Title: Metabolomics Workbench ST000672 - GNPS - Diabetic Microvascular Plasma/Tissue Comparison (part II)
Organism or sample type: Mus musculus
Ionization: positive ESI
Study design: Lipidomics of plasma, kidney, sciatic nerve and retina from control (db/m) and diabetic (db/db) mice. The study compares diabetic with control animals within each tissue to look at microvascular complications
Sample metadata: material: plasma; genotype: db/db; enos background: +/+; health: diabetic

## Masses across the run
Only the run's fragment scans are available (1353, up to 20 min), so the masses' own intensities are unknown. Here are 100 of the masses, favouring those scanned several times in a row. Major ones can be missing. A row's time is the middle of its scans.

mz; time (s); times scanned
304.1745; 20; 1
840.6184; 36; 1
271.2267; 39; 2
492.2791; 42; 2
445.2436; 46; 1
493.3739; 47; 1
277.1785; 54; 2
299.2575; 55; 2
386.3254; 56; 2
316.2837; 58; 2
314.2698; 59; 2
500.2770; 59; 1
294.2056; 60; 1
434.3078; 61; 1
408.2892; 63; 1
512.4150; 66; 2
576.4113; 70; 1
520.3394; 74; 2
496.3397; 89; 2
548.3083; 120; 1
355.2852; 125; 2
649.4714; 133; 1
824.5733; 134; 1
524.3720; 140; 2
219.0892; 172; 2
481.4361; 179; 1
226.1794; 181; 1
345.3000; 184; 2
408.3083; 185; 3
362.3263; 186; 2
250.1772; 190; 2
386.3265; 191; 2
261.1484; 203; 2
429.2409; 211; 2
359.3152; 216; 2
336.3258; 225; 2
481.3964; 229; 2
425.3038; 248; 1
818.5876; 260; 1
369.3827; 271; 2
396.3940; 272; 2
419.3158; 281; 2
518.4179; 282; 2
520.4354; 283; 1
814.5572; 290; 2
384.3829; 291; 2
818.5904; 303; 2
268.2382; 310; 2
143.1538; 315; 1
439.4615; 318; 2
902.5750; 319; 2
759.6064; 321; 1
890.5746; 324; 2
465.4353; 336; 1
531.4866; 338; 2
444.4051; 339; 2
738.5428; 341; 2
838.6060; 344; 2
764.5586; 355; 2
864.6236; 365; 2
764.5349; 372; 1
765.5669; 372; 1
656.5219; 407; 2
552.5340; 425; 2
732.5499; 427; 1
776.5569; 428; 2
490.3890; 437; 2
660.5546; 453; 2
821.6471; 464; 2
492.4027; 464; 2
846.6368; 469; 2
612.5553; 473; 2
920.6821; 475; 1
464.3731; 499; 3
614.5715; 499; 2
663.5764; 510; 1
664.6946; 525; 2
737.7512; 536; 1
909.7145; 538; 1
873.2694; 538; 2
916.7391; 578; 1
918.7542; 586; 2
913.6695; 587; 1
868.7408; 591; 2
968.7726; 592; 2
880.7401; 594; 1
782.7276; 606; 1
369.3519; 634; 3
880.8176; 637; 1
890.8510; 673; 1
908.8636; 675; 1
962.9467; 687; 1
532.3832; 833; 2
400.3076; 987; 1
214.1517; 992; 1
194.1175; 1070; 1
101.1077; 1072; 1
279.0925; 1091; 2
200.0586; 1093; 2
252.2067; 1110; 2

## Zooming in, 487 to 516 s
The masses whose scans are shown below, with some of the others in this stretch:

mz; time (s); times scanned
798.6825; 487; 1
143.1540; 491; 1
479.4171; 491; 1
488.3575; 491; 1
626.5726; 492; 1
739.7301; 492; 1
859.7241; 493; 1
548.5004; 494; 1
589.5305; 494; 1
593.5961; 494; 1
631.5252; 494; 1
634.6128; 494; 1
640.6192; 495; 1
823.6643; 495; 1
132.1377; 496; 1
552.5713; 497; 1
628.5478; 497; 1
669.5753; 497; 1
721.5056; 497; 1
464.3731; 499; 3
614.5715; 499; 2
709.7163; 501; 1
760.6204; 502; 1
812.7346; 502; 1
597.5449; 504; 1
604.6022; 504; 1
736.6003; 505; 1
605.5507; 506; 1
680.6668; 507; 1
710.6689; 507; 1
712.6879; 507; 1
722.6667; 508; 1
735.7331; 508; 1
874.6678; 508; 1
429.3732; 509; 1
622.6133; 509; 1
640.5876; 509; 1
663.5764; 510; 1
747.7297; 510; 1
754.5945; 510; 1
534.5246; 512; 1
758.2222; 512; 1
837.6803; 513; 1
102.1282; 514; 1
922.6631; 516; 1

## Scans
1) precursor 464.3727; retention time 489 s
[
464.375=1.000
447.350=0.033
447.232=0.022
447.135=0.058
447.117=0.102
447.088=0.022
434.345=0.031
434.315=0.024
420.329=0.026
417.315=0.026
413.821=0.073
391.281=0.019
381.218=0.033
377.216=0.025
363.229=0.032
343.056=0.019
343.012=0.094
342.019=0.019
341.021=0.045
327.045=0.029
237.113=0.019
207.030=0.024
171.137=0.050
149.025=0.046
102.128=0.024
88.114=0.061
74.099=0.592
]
Ion formula probably C28H50NO4+. This scan alone may not settle the call.

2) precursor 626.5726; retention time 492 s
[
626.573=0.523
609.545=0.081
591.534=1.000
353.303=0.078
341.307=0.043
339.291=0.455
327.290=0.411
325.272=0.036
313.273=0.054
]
Fragments are those of a diacylglycerol. Mass fits DG 17:0_18:1, C38H72O5, as [M+NH4]+.
Peak assignments:
313.273: C19H37O3+
327.290: C20H39O3+
339.291: C21H39O3+
341.307: C21H41O3+
353.303: C22H41O3+
591.534: C38H71O4+ loss of H2O + NH3
609.545: C38H73O5+ loss of NH3
626.573: precursor

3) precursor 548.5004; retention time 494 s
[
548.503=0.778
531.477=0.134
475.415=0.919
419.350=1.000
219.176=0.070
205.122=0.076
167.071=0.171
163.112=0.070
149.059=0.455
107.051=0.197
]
[M+NH4]+ of C35H62O3; probably Irganox 1076, CCCCCCCCCCCCCCCCCCOC(=O)CCc1cc(C(C)(C)C)c(O)c(C(C)(C)C)c1 or a near isomer. Likely class: Fatty Acyls.
Chance of each structure for C35H62O3 [M+NH4]+:
Irganox 1076, CCCCCCCCCCCCCCCCCCOC(=O)CCc1cc(C(C)(C)C)c(O)c(C(C)(C)C)c1: 0.39
octadecyl 3-(2,3-ditert-butyl-4-hydroxyphenyl)propanoate, CCCCCCCCCCCCCCCCCCOC(=O)CCc1ccc(O)c(C(C)(C)C)c1C(C)(C)C: 0.03
none of these: 0.58
Peak assignments:
149.059: C9H9O2+
163.112: C11H15O+
167.071: C9H11O3+
205.122: C13H17O2+
219.176: C15H23O+
419.350: C27H47O3+
475.415: C31H55O3+ loss of C4H11N
531.477: C35H63O3+ loss of NH3
548.503: precursor

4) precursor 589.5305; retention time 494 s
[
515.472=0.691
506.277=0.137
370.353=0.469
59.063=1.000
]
The ion is C37H69N2O3+. This ion alone may not settle the call.

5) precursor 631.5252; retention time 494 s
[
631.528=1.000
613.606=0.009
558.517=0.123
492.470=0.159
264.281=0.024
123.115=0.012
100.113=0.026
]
Appears at about the same time as scan 2, and together they fit one molecule, C38H72O5, as [M+NH4]+ there and [M+Na]+ here. The ion is then C38H72NaO5+.

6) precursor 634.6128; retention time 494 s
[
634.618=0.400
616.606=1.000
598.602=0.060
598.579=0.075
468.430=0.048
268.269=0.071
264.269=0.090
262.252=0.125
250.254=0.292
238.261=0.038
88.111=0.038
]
Losses from the precursor: H2O to 616.606. Tentative formulas, best first: C41H80NO3+, score 0.91. Top candidate: [M+H]+ of C41H79NO3. If C41H80NO3+: peaks explained: 616.606 C41H78NO2+, 264.269 C18H34N+, 262.252 C18H32N+, 250.254 C17H32N+.

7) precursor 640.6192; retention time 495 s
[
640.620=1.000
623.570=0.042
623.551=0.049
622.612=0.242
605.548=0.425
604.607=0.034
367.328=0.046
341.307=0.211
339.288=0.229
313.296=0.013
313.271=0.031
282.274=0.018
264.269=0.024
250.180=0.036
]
The ion is C40H82NO4+.
Peak assignments:
264.269: C18H34N+
339.288: C21H39O3+
341.307: C21H41O3+
604.607: C40H78NO2+ loss of 2 H2O
622.612: C40H80NO3+ loss of H2O
640.620: precursor

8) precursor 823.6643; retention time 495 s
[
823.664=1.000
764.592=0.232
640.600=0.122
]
Likely formula C46H93N2O6P ([M+Na]+, ion C46H93N2NaO6P+).
Peak assignments:
764.592: C43H84NNaO6P+ loss of C3H9N
823.664: precursor

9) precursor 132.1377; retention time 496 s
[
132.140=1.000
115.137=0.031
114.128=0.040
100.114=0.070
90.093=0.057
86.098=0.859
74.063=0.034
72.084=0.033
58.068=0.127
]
Ion formula probably C7H18NO+. This scan alone may not settle the call.

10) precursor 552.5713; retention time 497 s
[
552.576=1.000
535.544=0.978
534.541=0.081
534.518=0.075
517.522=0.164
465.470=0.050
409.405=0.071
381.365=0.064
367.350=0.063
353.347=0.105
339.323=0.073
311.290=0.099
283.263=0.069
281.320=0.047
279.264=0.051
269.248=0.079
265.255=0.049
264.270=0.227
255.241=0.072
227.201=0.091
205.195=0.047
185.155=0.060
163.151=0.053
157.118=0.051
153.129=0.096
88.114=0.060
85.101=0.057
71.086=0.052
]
Ion formula probably C36H74NO2+.
Peak assignments:
71.086: C5H11+
85.101: C6H13+
153.129: C10H17O+
185.155: C11H21O2+
205.195: C15H25+
227.201: C14H27O2+
264.270: C18H34N+
265.255: C18H33O+
269.248: C17H33O2+
281.320: C20H41+
283.263: C18H35O2+
409.405: C27H53O2+
465.470: C31H61O2+ loss of C5H13N
535.544: C36H71O2+ loss of NH3
552.576: precursor

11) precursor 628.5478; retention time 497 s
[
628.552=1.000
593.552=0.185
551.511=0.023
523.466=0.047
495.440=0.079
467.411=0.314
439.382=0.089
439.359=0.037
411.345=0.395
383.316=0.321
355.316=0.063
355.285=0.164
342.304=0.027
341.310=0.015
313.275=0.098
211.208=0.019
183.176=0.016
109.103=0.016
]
triacylglycerol; TG 34:0; C37H70O6; [M+NH4]+.
Peak assignments:
313.275: C19H37O3+
355.285: C21H39O4+
383.316: C23H43O4+
411.345: C25H47O4+
439.382: C27H51O4+
467.411: C29H55O4+
495.440: C31H59O4+
628.552: precursor

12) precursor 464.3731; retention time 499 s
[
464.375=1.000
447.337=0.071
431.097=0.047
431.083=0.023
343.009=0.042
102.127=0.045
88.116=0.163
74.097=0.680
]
Ion formula probably C28H50NO4+. Likely class: Steroids and steroid derivatives.
Peak assignments:
74.097: C4H12N+
464.375: precursor

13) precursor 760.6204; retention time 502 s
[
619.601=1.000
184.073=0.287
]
The ion is C43H87NO7P+.
Peak assignments:
184.073: C5H15NO4P+
619.601: C41H79O3+

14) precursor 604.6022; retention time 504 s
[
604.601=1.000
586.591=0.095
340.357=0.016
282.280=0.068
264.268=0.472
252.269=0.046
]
The ion is C40H78NO2+.
Peak assignments:
252.269: C17H34N+
264.268: C18H34N+
282.280: C18H36NO+
586.591: C40H76NO+ loss of H2O
604.601: precursor

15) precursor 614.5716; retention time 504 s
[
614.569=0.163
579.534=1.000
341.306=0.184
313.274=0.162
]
Likely formula C37H72O5 ([M+NH4]+, ion C37H76NO5+). Likely class: Glycerolipids.
Peak assignments:
313.274: C19H37O3+
341.306: C21H41O3+
579.534: C37H71O4+ loss of H2O + NH3
614.569: precursor

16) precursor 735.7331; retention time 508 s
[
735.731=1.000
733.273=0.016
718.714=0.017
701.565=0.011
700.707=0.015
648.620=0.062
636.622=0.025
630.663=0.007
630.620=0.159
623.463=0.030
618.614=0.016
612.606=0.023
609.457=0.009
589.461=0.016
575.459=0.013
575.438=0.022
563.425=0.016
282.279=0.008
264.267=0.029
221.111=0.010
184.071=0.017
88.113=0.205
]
Small ions: 88.113 C5H14N+. Tentative formulas, best first: C47H95N2O3+, score 0.12.

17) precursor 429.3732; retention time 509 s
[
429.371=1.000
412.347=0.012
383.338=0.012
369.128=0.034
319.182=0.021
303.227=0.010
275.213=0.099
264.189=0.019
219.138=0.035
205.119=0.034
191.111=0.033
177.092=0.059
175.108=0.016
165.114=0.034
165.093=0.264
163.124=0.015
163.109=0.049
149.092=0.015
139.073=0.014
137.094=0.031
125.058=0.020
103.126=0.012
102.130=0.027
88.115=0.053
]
The ion is C29H49O2+.

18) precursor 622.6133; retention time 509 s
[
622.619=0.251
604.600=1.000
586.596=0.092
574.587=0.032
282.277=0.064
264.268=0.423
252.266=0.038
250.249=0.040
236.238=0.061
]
Cer 18:1;O2/22:0, C40H79NO3, [M+H]+; ceramide by its class-specific fragments.
Peak assignments:
236.238: C16H30N+
264.268: C18H34N+
586.596: C40H76NO+ loss of 2 H2O
622.619: precursor

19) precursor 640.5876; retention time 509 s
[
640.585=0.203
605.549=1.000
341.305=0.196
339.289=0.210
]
The fragments point to diacylglycerol: DG 18:0_18:1, C39H74O5, [M+NH4]+. Chain lengths come from the fragments; sn-positions and double-bond positions are open.
Peak assignments:
339.289: C21H39O3+
341.305: C21H41O3+
605.549: C39H73O4+ loss of H2O + NH3
640.585: precursor

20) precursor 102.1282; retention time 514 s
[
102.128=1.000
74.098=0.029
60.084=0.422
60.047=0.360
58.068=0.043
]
Ion formula probably C6H16N+.

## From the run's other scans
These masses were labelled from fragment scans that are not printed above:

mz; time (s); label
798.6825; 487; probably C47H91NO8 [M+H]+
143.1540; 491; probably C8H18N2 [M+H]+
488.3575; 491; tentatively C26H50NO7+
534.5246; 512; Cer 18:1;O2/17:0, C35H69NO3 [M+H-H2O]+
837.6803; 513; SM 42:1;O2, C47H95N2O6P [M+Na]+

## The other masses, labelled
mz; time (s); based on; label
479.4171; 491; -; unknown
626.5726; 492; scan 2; DG 17:0_18:1, C38H72O5 [M+NH4]+
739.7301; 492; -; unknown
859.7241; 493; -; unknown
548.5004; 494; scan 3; likely Irganox 1076 or an isomer, C35H62O3 [M+NH4]+, usually a lab contaminant
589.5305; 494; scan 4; probably C37H69N2O3+
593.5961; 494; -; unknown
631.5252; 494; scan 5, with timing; probably [M+Na]+ of the molecule that gives 626.5726 (DG 17:0_18:1)
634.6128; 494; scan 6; unknown
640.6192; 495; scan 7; C40H82NO4+
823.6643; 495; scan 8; probably C46H93N2O6P [M+Na]+
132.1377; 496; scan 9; tentatively C7H18NO+
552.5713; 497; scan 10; tentatively C36H74NO2+
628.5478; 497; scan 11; TG 34:0, C37H70O6 [M+NH4]+
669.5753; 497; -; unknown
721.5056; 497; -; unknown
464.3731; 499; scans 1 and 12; tentatively C28H50NO4+
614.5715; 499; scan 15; probably C37H72O5 [M+NH4]+
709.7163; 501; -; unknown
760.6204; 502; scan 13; C43H87NO7P+
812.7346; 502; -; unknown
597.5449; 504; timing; probably [M+H]+ of the molecule that gives 614.5715 (C37H72O5)
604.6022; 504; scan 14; C40H78NO2+
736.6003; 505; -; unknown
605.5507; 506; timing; probably [M+H-H2O]+ of the molecule that gives 640.5876 (DG 18:0_18:1)
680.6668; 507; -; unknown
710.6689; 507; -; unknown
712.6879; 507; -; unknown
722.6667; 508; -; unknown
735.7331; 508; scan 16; unknown
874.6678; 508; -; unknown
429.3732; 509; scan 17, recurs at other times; probably C29H49O2+ (perhaps background, or a peak's tail)
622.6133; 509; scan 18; Cer 18:1;O2/22:0, C40H79NO3 [M+H]+
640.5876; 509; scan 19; DG 18:0_18:1, C39H74O5 [M+NH4]+
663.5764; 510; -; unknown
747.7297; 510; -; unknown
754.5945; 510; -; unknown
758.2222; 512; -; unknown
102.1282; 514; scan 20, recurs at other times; tentatively C6H16N+ (perhaps background, or a peak's tail)
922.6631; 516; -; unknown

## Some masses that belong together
- At 492 s, 2 masses probably come from one molecule, DG 17:0_18:1 (C38H72O5): 626.5726 [M+NH4]+ and 631.5252 [M+Na]+.
- At 499 s, 2 masses probably come from one molecule, C37H72O5: 614.5715 [M+NH4]+ and 597.5449 [M+H]+.
- At 509 s, 2 masses probably come from one molecule, DG 18:0_18:1 (C39H74O5): 640.5876 [M+NH4]+ and 605.5507 [M+H-H2O]+.